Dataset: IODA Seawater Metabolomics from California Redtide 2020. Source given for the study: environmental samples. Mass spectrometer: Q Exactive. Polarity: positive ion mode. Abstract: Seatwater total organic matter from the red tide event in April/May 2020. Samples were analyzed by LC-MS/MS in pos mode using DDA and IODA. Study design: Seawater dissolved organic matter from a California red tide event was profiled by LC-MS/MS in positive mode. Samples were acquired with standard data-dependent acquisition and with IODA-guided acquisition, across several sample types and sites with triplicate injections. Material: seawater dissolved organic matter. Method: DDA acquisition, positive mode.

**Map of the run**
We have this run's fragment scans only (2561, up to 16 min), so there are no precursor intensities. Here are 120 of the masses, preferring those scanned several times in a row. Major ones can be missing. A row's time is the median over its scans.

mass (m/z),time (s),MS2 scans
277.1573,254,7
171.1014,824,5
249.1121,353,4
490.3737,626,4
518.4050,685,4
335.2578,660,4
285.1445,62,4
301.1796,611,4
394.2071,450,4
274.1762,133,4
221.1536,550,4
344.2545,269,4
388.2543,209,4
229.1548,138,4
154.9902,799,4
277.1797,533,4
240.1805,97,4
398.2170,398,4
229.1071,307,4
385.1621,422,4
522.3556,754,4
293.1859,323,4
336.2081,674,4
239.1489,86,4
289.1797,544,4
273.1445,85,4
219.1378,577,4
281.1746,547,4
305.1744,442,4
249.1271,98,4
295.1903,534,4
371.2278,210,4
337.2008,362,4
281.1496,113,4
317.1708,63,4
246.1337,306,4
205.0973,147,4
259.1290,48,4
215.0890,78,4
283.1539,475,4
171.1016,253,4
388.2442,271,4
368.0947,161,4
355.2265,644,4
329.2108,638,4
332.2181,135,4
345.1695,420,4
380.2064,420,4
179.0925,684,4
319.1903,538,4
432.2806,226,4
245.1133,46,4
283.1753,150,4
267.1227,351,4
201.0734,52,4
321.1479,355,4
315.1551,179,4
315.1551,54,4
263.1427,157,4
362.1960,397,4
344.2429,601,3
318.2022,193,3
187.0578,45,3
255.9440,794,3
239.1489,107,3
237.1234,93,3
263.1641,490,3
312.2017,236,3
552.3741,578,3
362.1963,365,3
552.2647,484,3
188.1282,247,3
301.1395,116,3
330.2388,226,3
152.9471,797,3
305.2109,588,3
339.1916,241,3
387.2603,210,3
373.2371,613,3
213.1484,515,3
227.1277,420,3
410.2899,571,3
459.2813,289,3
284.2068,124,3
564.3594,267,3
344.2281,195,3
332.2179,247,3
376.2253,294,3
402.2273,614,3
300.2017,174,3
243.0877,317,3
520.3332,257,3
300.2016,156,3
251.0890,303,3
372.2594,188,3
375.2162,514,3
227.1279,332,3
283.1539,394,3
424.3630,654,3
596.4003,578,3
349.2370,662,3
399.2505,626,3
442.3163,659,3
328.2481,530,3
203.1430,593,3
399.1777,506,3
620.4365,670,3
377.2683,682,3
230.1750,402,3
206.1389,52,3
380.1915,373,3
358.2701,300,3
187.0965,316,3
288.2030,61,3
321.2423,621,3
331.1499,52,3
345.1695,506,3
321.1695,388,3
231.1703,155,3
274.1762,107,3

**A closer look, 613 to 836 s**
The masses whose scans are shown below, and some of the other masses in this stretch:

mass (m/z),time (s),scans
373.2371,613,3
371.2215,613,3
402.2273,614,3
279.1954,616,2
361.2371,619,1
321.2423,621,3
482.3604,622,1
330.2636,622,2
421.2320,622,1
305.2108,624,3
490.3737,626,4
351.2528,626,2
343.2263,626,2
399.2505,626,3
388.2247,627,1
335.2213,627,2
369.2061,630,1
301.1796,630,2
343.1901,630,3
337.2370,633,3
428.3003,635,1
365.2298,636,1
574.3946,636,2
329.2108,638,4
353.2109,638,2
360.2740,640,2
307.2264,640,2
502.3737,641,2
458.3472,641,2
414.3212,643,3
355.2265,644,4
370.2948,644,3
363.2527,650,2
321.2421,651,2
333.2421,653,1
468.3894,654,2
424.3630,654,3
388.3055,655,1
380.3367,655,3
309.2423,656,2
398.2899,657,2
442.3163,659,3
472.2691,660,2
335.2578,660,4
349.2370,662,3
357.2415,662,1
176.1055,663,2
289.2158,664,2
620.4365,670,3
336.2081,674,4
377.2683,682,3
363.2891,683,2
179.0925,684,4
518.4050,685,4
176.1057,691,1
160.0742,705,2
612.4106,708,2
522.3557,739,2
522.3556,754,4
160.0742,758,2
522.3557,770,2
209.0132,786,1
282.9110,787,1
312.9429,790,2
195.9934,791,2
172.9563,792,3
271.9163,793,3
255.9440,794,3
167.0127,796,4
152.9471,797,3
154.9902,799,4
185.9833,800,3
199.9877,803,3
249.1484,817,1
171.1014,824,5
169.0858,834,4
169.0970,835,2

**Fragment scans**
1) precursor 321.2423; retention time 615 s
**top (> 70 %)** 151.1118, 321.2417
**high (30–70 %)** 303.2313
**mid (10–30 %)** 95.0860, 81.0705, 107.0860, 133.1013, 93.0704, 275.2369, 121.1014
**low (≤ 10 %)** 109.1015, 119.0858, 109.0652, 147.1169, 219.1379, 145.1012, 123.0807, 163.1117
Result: C20H33O3+; most likely C20H32O3 as [M+H]+. No structure assigned. Estimated probability 0.84.
Fragment ions: 321.2417: precursor; 303.2313: C20H31O2+; 275.2369: C19H31O+; 219.1379: C14H19O2+; 163.1117: C11H15O+; 151.1118: C10H15O+; 147.1169: C11H15+; 119.0858: C9H11+; 109.1015: C8H13+; 109.0652: C7H9O+; 107.0860: C8H11+; 95.0860: C7H11+; 93.0704: C7H9+; 81.0705: C6H9+
Possible structures for C20H32O3 [M+H]+ (probability): 0.35 11-(3,4-dimethyl-5-propylfuran-2-yl)undec-10-enoic acid, CCCc1oc(C=CCCCCCCCCC(=O)O)c(C)c1C; 0.16 6-Oxocativic acid, CC1=CC(=O)C2C(C)(C)CCCC2(C)C1CCC(C)CC(=O)O; 0.49 something else

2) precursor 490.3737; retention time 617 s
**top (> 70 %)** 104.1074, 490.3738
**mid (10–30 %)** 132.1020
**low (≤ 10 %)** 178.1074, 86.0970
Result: The ion is C26H52NO7+. Estimated probability 0.99.
Fragment ions: 490.3738: precursor; 178.1074: C7H16NO4+; 132.1020: C6H14NO2+; 104.1074: C5H14NO+

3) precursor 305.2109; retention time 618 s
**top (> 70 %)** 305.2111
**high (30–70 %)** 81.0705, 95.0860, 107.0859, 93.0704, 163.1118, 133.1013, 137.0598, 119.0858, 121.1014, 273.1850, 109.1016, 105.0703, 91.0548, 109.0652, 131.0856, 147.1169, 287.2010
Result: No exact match. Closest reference: FA 18:4+1O, CCC=CCC1C(=O)C=CC1CCCCCCCC(=O)O ([M+H-H2O]+ 275.2006), shifted by +30.0106 (+CH2O). Ion formula C19H29O3+. The link is tentative.
Fragment ions: 305.2111: precursor; 287.2010: C19H27O2+; 163.1118: C11H15O+; 147.1169: C11H15+; 137.0598: C8H9O2+; 119.0858: C9H11+; 109.1016: C8H13+; 109.0652: C7H9O+; 107.0859: C8H11+; 105.0703: C8H9+; 95.0860: C7H11+; 93.0704: C7H9+; 91.0548: C7H7+; 81.0705: C6H9+

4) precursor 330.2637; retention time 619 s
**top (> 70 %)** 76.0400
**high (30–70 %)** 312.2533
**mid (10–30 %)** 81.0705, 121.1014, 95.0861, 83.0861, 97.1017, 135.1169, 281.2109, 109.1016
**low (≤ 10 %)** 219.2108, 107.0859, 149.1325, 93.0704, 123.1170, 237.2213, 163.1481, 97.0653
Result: [M+H]+, C18H35NO4, O=C(CC(O)CCCCCCCCCCCCC)NCC(=O)O, 3-hydroxyhexadecanoyl glycine [level 2] The spectrum does not place double bonds or branches.
Fragment ions: 312.2533: C18H34NO3+; 237.2213: C16H29O+; 219.2108: C16H27+; 163.1481: C12H19+; 149.1325: C11H17+; 135.1169: C10H15+; 123.1170: C9H15+; 109.1016: C8H13+; 107.0859: C8H11+; 97.1017: C7H13+; 97.0653: C6H9O+; 95.0861: C7H11+; 93.0704: C7H9+; 83.0861: C6H11+; 81.0705: C6H9+; 76.0400: C2H6NO2+

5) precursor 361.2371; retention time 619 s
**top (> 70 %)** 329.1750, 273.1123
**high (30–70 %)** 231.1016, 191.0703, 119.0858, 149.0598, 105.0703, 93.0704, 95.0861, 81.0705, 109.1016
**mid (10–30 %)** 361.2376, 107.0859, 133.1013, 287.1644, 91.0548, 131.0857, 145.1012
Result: The ion is C22H33O4+. Estimated probability 0.99.
Fragment ions: 361.2376: precursor; 287.1644: C18H23O3+; 231.1016: C14H15O3+; 191.0703: C11H11O3+; 149.0598: C9H9O2+; 119.0858: C9H11+; 109.1016: C8H13+; 107.0859: C8H11+; 105.0703: C8H9+; 95.0861: C7H11+; 93.0704: C7H9+; 91.0548: C7H7+; 81.0705: C6H9+

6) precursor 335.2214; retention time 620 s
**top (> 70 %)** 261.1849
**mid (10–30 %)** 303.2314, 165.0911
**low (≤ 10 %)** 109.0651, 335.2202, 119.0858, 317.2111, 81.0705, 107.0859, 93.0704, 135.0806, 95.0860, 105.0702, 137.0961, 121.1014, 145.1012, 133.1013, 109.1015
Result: The ion is C20H31O4+. Estimated probability 1.00.
Fragment ions: 335.2202: precursor; 317.2111: C20H29O3+; 261.1849: C17H25O2+; 165.0911: C10H13O2+; 137.0961: C9H13O+; 119.0858: C9H11+; 109.1015: C8H13+; 109.0651: C7H9O+; 107.0859: C8H11+; 105.0702: C8H9+; 95.0860: C7H11+; 93.0704: C7H9+; 81.0705: C6H9+

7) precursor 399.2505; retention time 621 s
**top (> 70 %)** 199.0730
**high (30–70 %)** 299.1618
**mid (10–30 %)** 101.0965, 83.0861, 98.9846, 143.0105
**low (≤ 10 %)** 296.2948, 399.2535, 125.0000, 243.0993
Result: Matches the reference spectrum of Tri(butoxyethyl)phosphate. Formula C18H39O7P, ion [M+H]+, structure CCCCOCCOP(=O)(OCCOCCCC)OCCOCCCC. (Organic acids and derivatives / Organic phosphoric acids and derivatives).
Fragment ions: 399.2535: precursor; 299.1618: C12H28O6P+; 243.0993: C8H20O6P+; 199.0730: C6H16O5P+; 143.0105: C2H8O5P+; 125.0000: C2H6O4P+; 101.0965: C6H13O+; 98.9846: H4O4P+; 83.0861: C6H11+

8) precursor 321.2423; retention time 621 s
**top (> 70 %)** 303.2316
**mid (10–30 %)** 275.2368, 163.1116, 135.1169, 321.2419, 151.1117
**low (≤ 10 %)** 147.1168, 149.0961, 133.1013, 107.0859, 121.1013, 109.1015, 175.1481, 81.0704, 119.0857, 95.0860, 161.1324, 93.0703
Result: C20H33O3+; most likely C20H32O3 as [M+H]+. No structure assigned. Estimated probability 0.90.
Fragment ions: 321.2419: precursor; 303.2316: C20H31O2+; 275.2368: C19H31O+; 175.1481: C13H19+; 163.1116: C11H15O+; 161.1324: C12H17+; 151.1117: C10H15O+; 149.0961: C10H13O+; 147.1168: C11H15+; 135.1169: C10H15+; 119.0857: C9H11+; 109.1015: C8H13+; 107.0859: C8H11+; 95.0860: C7H11+; 93.0703: C7H9+; 81.0704: C6H9+
Possible structures for C20H32O3 [M+H]+ (probability): 0.35 12,15-Epoxy-13,14-dimethyloctadeca-12,14,16-trienoic acid, CC=Cc1oc(CCCCCCCCCCC(=O)O)c(C)c1C; 0.06 6-Oxocativic acid, CC1=CC(=O)C2C(C)(C)CCCC2(C)C1CCC(C)CC(=O)O; 0.59 something else

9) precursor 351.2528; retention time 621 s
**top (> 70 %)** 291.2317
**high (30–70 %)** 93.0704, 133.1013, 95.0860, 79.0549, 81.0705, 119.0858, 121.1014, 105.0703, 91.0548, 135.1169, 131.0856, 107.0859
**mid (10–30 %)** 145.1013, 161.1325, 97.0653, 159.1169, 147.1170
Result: The ion is C21H35O4+. Estimated probability 1.00.
Fragment ions: 291.2317: C19H31O2+; 161.1325: C12H17+; 159.1169: C12H15+; 147.1170: C11H15+; 135.1169: C10H15+; 119.0858: C9H11+; 107.0859: C8H11+; 105.0703: C8H9+; 97.0653: C6H9O+; 95.0860: C7H11+; 93.0704: C7H9+; 91.0548: C7H7+; 81.0705: C6H9+; 79.0549: C6H7+

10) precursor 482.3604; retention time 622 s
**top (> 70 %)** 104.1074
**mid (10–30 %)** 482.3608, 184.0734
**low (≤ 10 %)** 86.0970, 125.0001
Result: Probably LPC O-16:0, C24H52NO6P, as [M+H]+. Estimated probability 0.83.
Fragment ions: 482.3608: precursor; 184.0734: C5H15NO4P+; 125.0001: C2H6O4P+; 104.1074: C5H14NO+; 86.0970: C5H12N+

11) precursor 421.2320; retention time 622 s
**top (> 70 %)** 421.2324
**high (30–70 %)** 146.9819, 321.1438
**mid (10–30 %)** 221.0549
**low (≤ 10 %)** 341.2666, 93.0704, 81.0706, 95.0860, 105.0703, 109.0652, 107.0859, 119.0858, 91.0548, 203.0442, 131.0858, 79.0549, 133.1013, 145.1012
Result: Elutes with scan 7, and the two masses fit one molecule, C18H39O7P, as [M+H]+ there and [M+Na]+ here. [M+Na]+ of C18H39O7P, probably Tri(butoxyethyl)phosphate, CCCCOCCOP(=O)(OCCOCCCC)OCCOCCCC. Estimated probability 0.79. Class: Organic phosphoric acids and derivatives.
Fragment ions: 421.2324: precursor; 341.2666: C18H38NaO4+; 321.1438: C12H27NaO6P+; 221.0549: C6H15NaO5P+; 203.0442: C6H13NaO4P+; 146.9819: C2H5NaO4P+; 119.0858: C9H11+; 109.0652: C7H9O+; 107.0859: C8H11+; 105.0703: C8H9+; 95.0860: C7H11+; 93.0704: C7H9+; 91.0548: C7H7+; 81.0706: C6H9+; 79.0549: C6H7+
Possible structures for C18H39O7P [M+Na]+ (probability): 0.79 Tri(butoxyethyl)phosphate, CCCCOCCOP(=O)(OCCOCCCC)OCCOCCCC; 0.05 tris(6-hydroxyhexyl) phosphate, O=P(OCCCCCCO)(OCCCCCCO)OCCCCCCO; 0.04 tris[2-(2-methylpropoxy)ethyl] phosphate, CC(C)COCCOP(=O)(OCCOCC(C)C)OCCOCC(C)C; 0.12 something else

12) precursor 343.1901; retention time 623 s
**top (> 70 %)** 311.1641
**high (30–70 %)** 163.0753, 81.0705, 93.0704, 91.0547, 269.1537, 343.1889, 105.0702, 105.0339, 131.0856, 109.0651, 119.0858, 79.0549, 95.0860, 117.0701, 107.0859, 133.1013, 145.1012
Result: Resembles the [M+H]+ spectrum of Gestodene (C#CC1(O)C=CC2C3CCC4=CC(=O)CCC4C3CCC21CC, m/z 311.2006); the precursor differs by +O2. Formula C21H26O4, [M+H]+. The link is tentative.
Fragment ions: 343.1889: precursor; 163.0753: C10H11O2+; 119.0858: C9H11+; 117.0701: C9H9+; 109.0651: C7H9O+; 107.0859: C8H11+; 105.0702: C8H9+; 105.0339: C7H5O+; 95.0860: C7H11+; 93.0704: C7H9+; 91.0547: C7H7+; 81.0705: C6H9+; 79.0549: C6H7+

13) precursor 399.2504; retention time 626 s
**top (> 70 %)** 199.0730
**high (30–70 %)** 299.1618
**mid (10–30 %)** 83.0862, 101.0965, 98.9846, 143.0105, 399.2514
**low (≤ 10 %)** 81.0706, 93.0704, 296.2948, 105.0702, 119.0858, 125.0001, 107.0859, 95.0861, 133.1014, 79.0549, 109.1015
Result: [M+H]+ of C18H39O7P, probably Tri(butoxyethyl)phosphate, CCCCOCCOP(=O)(OCCOCCCC)OCCOCCCC. Estimated probability 0.87. Class: Organic phosphoric acids and derivatives.
Fragment ions: 399.2514: precursor; 299.1618: C12H28O6P+; 199.0730: C6H16O5P+; 143.0105: C2H8O5P+; 125.0001: C2H6O4P+; 119.0858: C9H11+; 109.1015: C8H13+; 107.0859: C8H11+; 105.0702: C8H9+; 101.0965: C6H13O+; 98.9846: H4O4P+; 95.0861: C7H11+; 93.0704: C7H9+; 83.0862: C6H11+; 81.0706: C6H9+; 79.0549: C6H7+
Possible structures for C18H39O7P [M+H]+ (probability): 0.87 Tri(butoxyethyl)phosphate, CCCCOCCOP(=O)(OCCOCCCC)OCCOCCCC; 0.13 something else

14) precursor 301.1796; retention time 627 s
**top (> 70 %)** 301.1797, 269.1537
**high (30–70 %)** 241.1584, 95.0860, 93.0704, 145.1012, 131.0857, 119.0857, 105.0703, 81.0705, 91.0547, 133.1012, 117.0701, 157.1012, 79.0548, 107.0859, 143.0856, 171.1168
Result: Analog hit: 4-Androsten-11beta-ol-3,17-dione | CC12CC(O)C3C(CCC4=CC(=O)CCC43C)C1CCC2=O | [M+H]+ | delta -2.0157 | -H2. Formula C19H24O3, [M+H]+. Treat the relationship as a lead only.
Fragment ions: 301.1797: precursor; 171.1168: C13H15+; 157.1012: C12H13+; 143.0856: C11H11+; 119.0857: C9H11+; 117.0701: C9H9+; 107.0859: C8H11+; 105.0703: C8H9+; 95.0860: C7H11+; 93.0704: C7H9+; 91.0547: C7H7+; 81.0705: C6H9+; 79.0548: C6H7+

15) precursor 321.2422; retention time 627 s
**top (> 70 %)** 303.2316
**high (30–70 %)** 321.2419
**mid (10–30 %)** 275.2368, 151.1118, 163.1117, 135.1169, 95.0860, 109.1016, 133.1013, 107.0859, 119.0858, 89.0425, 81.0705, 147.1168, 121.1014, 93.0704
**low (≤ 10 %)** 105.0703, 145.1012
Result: C20H33O3+; most likely C20H32O3 as [M+H]+. No structure assigned. Estimated probability 0.89.
Fragment ions: 321.2419: precursor; 303.2316: C20H31O2+; 275.2368: C19H31O+; 163.1117: C11H15O+; 151.1118: C10H15O+; 147.1168: C11H15+; 135.1169: C10H15+; 119.0858: C9H11+; 109.1016: C8H13+; 107.0859: C8H11+; 105.0703: C8H9+; 95.0860: C7H11+; 93.0704: C7H9+; 81.0705: C6H9+
Possible structures for C20H32O3 [M+H]+ (probability): 0.35 12,15-Epoxy-13,14-dimethyloctadeca-12,14,16-trienoic acid, CC=Cc1oc(CCCCCCCCCCC(=O)O)c(C)c1C; 0.06 6-Oxocativic acid, CC1=CC(=O)C2C(C)(C)CCCC2(C)C1CCC(C)CC(=O)O; 0.59 something else

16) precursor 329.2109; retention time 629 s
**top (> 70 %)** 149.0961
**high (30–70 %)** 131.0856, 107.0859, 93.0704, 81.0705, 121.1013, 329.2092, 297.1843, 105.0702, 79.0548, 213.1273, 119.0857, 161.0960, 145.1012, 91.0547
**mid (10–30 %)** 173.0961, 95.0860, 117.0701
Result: The ion is C21H29O3+. Estimated probability 1.00.
Fragment ions: 329.2092: precursor; 297.1843: C20H25O2+; 213.1273: C15H17O+; 173.0961: C12H13O+; 161.0960: C11H13O+; 149.0961: C10H13O+; 119.0857: C9H11+; 117.0701: C9H9+; 107.0859: C8H11+; 105.0702: C8H9+; 95.0860: C7H11+; 93.0704: C7H9+; 91.0547: C7H7+; 81.0705: C6H9+; 79.0548: C6H7+

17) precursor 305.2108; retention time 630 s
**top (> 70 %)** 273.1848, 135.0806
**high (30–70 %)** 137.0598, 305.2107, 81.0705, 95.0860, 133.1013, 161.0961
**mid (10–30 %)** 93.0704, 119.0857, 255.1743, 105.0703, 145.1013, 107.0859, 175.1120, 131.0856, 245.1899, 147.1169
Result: The ion is C19H29O3+. Estimated probability 1.00.
Fragment ions: 305.2107: precursor; 273.1848: C18H25O2+; 255.1743: C18H23O+; 245.1899: C17H25O+; 175.1120: C12H15O+; 161.0961: C11H13O+; 147.1169: C11H15+; 137.0598: C8H9O2+; 119.0857: C9H11+; 107.0859: C8H11+; 105.0703: C8H9+; 95.0860: C7H11+; 93.0704: C7H9+; 81.0705: C6H9+

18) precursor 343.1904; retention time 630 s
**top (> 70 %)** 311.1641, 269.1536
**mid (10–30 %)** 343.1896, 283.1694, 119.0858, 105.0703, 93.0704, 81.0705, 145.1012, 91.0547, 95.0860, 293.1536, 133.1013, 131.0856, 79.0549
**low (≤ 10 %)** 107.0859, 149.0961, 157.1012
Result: The ion is C21H27O4+. Estimated probability 1.00.
Fragment ions: 343.1896: precursor; 311.1641: C20H23O3+; 293.1536: C20H21O2+; 283.1694: C19H23O2+; 269.1536: C18H21O2+; 157.1012: C12H13+; 149.0961: C10H13O+; 119.0858: C9H11+; 107.0859: C8H11+; 105.0703: C8H9+; 95.0860: C7H11+; 93.0704: C7H9+; 91.0547: C7H7+; 81.0705: C6H9+; 79.0549: C6H7+

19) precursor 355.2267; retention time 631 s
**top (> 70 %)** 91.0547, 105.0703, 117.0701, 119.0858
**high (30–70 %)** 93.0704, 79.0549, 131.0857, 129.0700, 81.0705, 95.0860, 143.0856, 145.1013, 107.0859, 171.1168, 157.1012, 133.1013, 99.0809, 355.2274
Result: The ion is C23H31O3+. Estimated probability 1.00.
Fragment ions: 355.2274: precursor; 171.1168: C13H15+; 157.1012: C12H13+; 143.0856: C11H11+; 129.0700: C10H9+; 119.0858: C9H11+; 117.0701: C9H9+; 107.0859: C8H11+; 105.0703: C8H9+; 99.0809: C6H11O+; 95.0860: C7H11+; 93.0704: C7H9+; 91.0547: C7H7+; 81.0705: C6H9+; 79.0549: C6H7+

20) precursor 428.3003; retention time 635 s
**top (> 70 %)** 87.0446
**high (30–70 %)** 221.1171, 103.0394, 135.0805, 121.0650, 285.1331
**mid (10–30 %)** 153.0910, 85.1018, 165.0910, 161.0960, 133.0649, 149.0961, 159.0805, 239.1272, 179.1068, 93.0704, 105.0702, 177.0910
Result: Tentatively 2-[2-[2-[2-(4-nonylphenoxy)ethoxy]ethoxy]ethoxy]acetic acid, CCCCCCCCCc1ccc(OCCOCCOCCOCC(=O)O)cc1 or a related isomer (C23H38O6, [M+NH4]+). Estimated probability 0.51.
Fragment ions: 285.1331: C14H21O6+; 239.1272: C13H19O4+; 221.1171: C13H17O3+; 179.1068: C11H15O2+; 177.0910: C11H13O2+; 165.0910: C10H13O2+; 161.0960: C11H13O+; 159.0805: C11H11O+; 153.0910: C9H13O2+; 149.0961: C10H13O+; 133.0649: C9H9O+; 121.0650: C8H9O+; 105.0702: C8H9+; 103.0394: C4H7O3+; 93.0704: C7H9+; 87.0446: C4H7O2+; 85.1018: C6H13+
Possible structures for C23H38O6 [M+NH4]+ (probability): 0.13 2-[2-[2-[2-(4-nonylphenoxy)ethoxy]ethoxy]ethoxy]acetic acid, CCCCCCCCCc1ccc(OCCOCCOCCOCC(=O)O)cc1; 0.04 CCC(C)CCC(CC)c1ccc(OCCOCCOCCOCC(=O)O)cc1; 0.83 something else

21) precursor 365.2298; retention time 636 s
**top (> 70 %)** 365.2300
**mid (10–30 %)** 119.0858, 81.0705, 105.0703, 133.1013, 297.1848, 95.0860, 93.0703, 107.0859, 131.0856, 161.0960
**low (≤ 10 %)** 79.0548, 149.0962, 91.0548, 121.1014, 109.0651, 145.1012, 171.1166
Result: C19H34NaO5+; most likely C19H34O5 as [M+Na]+. No structure assigned. Another ion of the same compound would help confirm this. Estimated probability 0.78.
Fragment ions: 365.2300: precursor; 171.1166: C13H15+; 161.0960: C11H13O+; 149.0962: C10H13O+; 119.0858: C9H11+; 109.0651: C7H9O+; 107.0859: C8H11+; 105.0703: C8H9+; 95.0860: C7H11+; 93.0703: C7H9+; 91.0548: C7H7+; 81.0705: C6H9+; 79.0548: C6H7+

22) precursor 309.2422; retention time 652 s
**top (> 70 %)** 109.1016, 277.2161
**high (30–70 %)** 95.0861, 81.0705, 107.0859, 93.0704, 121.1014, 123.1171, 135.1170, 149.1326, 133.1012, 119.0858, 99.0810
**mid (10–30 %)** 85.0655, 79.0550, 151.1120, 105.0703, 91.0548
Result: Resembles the [M+H]+ spectrum of FA 18:3;O (m/z 295.2268); the precursor differs by +CH2. Formula C19H32O3, [M+H]+. The formula is firmer than the structure.
Fragment ions: 277.2161: C18H29O2+; 151.1120: C10H15O+; 149.1326: C11H17+; 135.1170: C10H15+; 123.1171: C9H15+; 119.0858: C9H11+; 109.1016: C8H13+; 107.0859: C8H11+; 105.0703: C8H9+; 99.0810: C6H11O+; 95.0861: C7H11+; 93.0704: C7H9+; 91.0548: C7H7+; 85.0655: C5H9O+; 81.0705: C6H9+; 79.0550: C6H7+

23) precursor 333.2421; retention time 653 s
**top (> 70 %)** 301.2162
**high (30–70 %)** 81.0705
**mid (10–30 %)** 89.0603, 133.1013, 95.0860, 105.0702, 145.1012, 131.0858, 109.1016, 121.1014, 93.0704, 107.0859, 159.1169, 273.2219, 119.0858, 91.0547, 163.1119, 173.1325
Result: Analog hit: Prostaglandin A1 | CCCCCC(O)C=CC1C=CC(=O)C1CCCCCCC(=O)O | [M+H-H2O]+ | delta +14.0157 | +CH2. That gives C21H33O3+. Treat the relationship as a lead only.
Fragment ions: 301.2162: C20H29O2+; 273.2219: C19H29O+; 173.1325: C13H17+; 159.1169: C12H15+; 119.0858: C9H11+; 109.1016: C8H13+; 107.0859: C8H11+; 105.0702: C8H9+; 95.0860: C7H11+; 93.0704: C7H9+; 91.0547: C7H7+; 81.0705: C6H9+

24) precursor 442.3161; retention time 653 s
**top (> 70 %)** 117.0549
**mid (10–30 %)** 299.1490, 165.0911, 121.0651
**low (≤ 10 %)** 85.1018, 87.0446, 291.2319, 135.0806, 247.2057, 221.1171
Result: The ion is C24H44NO6+. Estimated probability 1.00.
Fragment ions: 299.1490: C15H23O6+; 291.2319: C19H31O2+; 247.2057: C17H27O+; 165.0911: C10H13O2+; 121.0651: C8H9O+; 117.0549: C5H9O3+; 87.0446: C4H7O2+; 85.1018: C6H13+

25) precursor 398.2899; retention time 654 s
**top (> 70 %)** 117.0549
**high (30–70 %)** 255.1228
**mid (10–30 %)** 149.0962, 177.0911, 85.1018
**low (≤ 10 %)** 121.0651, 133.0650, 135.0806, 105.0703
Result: The ion is C22H40NO5+. Estimated probability 1.00.
Fragment ions: 255.1228: C13H19O5+; 177.0911: C11H13O2+; 149.0962: C10H13O+; 133.0650: C9H9O+; 121.0651: C8H9O+; 117.0549: C5H9O3+; 85.1018: C6H13+

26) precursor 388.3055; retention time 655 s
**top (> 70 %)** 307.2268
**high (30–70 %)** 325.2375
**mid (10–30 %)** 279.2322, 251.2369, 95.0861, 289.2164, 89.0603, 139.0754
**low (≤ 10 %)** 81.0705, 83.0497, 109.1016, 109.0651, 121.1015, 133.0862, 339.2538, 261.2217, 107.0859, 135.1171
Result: The ion is C21H42NO5+. Estimated probability 1.00.
Fragment ions: 339.2538: C20H35O4+; 325.2375: C19H33O4+; 307.2268: C19H31O3+; 289.2164: C19H29O2+; 279.2322: C18H31O2+; 261.2217: C18H29O+; 251.2369: C17H31O+; 139.0754: C8H11O2+; 135.1171: C10H15+; 109.1016: C8H13+; 109.0651: C7H9O+; 107.0859: C8H11+; 95.0861: C7H11+; 83.0497: C5H7O+; 81.0705: C6H9+

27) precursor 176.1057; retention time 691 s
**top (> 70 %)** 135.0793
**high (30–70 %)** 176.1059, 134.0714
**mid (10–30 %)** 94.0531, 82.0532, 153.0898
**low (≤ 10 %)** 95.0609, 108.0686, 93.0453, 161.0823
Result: Low-mass fragments fit 134.0714 C7H8N3+.

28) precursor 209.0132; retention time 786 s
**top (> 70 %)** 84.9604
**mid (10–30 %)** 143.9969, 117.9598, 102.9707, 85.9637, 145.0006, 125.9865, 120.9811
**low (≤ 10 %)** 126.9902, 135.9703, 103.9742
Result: Reads as inorganic or metal-containing ion. Estimated probability 0.80.

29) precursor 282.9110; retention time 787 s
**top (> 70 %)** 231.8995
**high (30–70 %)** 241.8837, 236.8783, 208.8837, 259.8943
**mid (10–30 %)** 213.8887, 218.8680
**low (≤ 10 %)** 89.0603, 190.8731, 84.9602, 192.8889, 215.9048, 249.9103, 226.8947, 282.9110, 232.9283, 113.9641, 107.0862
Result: Reads as inorganic or metal-containing ion. Estimated probability 0.80.

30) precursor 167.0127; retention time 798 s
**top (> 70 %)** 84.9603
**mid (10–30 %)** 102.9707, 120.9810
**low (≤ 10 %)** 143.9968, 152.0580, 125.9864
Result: Reads as inorganic or metal-containing ion. Estimated probability 0.80.

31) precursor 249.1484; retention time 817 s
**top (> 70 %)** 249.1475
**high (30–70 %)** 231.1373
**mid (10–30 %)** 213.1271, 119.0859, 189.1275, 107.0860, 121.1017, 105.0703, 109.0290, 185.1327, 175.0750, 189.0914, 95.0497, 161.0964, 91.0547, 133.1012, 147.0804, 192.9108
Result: C15H21O3+; most likely C15H20O3 as [M+H]+. No structure assigned. Estimated probability 0.79. Class: Prenol lipids.
Fragment ions: 249.1475: precursor; 213.1271: C15H17O+; 189.1275: C13H17O+; 189.0914: C12H13O2+; 185.1327: C14H17+; 175.0750: C11H11O2+; 161.0964: C11H13O+; 147.0804: C10H11O+; 119.0859: C9H11+; 109.0290: C6H5O2+; 107.0860: C8H11+; 105.0703: C8H9+; 95.0497: C6H7O+; 91.0547: C7H7+

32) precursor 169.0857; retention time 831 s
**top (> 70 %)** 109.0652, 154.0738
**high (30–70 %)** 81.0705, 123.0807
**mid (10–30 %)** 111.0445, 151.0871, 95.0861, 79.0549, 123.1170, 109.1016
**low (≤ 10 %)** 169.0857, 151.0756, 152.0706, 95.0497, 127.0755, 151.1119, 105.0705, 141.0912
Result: C9H13O3+; most likely C9H12O3 as [M+H]+. No structure assigned. Estimated probability 0.84.
Fragment ions: 169.0857: precursor; 151.0756: C9H11O2+; 141.0912: C8H13O2+; 127.0755: C7H11O2+; 111.0445: C6H7O2+; 109.0652: C7H9O+; 105.0705: C8H9+; 95.0861: C7H11+; 95.0497: C6H7O+; 81.0705: C6H9+; 79.0549: C6H7+

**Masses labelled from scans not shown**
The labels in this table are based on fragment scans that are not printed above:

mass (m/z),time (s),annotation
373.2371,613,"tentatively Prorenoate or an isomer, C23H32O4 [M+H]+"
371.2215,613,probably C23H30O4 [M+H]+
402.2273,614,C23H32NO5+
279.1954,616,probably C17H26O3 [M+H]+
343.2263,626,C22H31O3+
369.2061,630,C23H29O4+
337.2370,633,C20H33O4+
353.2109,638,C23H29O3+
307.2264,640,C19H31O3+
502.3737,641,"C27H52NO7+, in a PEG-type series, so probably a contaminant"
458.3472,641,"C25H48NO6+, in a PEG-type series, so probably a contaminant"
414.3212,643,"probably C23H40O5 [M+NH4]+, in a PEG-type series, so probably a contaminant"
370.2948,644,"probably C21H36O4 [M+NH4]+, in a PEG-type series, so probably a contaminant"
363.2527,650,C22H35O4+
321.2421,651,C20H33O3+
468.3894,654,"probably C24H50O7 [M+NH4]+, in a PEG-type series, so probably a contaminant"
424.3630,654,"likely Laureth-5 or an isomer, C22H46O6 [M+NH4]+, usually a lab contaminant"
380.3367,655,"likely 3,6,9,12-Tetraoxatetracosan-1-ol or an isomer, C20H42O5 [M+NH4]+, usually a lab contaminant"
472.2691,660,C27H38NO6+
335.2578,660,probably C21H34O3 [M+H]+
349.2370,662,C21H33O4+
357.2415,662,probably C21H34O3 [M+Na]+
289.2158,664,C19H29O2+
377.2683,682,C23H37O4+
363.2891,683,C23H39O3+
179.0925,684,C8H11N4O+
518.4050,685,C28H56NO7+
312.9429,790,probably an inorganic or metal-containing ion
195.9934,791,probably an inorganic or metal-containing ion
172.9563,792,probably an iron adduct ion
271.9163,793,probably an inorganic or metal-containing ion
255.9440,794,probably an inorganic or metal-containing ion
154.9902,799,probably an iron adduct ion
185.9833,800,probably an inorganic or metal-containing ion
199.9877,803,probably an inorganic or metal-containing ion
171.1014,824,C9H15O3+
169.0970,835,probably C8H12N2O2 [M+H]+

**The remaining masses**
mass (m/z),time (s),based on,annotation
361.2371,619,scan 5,C22H33O4+
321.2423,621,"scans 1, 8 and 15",probably C20H32O3 [M+H]+
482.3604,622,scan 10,"likely LPC O-16:0, C24H52NO6P [M+H]+"
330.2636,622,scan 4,"putatively 3-hydroxyhexadecanoyl glycine or an isomer, C18H35NO4 [M+H]+"
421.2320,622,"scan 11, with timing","probably [M+Na]+ of the molecule that gives 399.2505 (putatively Tri(butoxyethyl)phosphate), usually a lab contaminant"
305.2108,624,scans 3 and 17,C19H29O3+
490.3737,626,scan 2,C26H52NO7+
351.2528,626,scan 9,C21H35O4+
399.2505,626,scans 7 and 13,"putatively Tri(butoxyethyl)phosphate, C18H39O7P [M+H]+, usually a lab contaminant"
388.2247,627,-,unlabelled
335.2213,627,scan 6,C20H31O4+
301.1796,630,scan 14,probably C19H24O3 [M+H]+
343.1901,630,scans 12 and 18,probably C21H26O4 [M+H]+
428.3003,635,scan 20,"tentatively 2-[2-[2-[2-(4-nonylphenoxy)ethoxy]ethoxy]ethoxy]acetic acid or an isomer, C23H38O6 [M+NH4]+, usually a lab contaminant"
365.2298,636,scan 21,probably C19H34O5 [M+Na]+
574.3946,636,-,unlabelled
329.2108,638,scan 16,C21H29O3+
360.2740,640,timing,probably [M+NH4]+ of the molecule that gives 365.2298 (C19H34O5)
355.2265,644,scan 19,C23H31O3+
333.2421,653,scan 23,C21H33O3+
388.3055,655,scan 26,C21H42NO5+
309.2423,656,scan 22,probably C19H32O3 [M+H]+
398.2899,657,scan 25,C22H40NO5+
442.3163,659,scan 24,C24H44NO6+
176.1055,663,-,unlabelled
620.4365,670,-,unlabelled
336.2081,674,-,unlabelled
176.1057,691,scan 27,unlabelled
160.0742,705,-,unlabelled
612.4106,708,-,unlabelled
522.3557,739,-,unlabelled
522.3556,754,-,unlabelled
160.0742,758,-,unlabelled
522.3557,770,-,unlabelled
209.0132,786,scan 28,probably an inorganic or metal-containing ion
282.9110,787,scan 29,probably an inorganic or metal-containing ion
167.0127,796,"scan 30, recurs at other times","probably an inorganic or metal-containing ion (perhaps background, or a peak's tail)"
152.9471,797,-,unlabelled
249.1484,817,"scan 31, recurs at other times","probably C15H20O3 [M+H]+ (perhaps background, or a peak's tail)"
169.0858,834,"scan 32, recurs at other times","probably C9H12O3 [M+H]+ (perhaps background, or a peak's tail)"

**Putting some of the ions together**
- At 626 s, 2 masses probably come from one molecule, putatively Tri(butoxyethyl)phosphate (C18H39O7P), usually a lab contaminant: 399.2505 [M+H]+ and 421.2320 [M+Na]+.
- At 636 s, 2 masses probably come from one molecule, C19H34O5: 365.2298 [M+Na]+ and 360.2740 [M+NH4]+.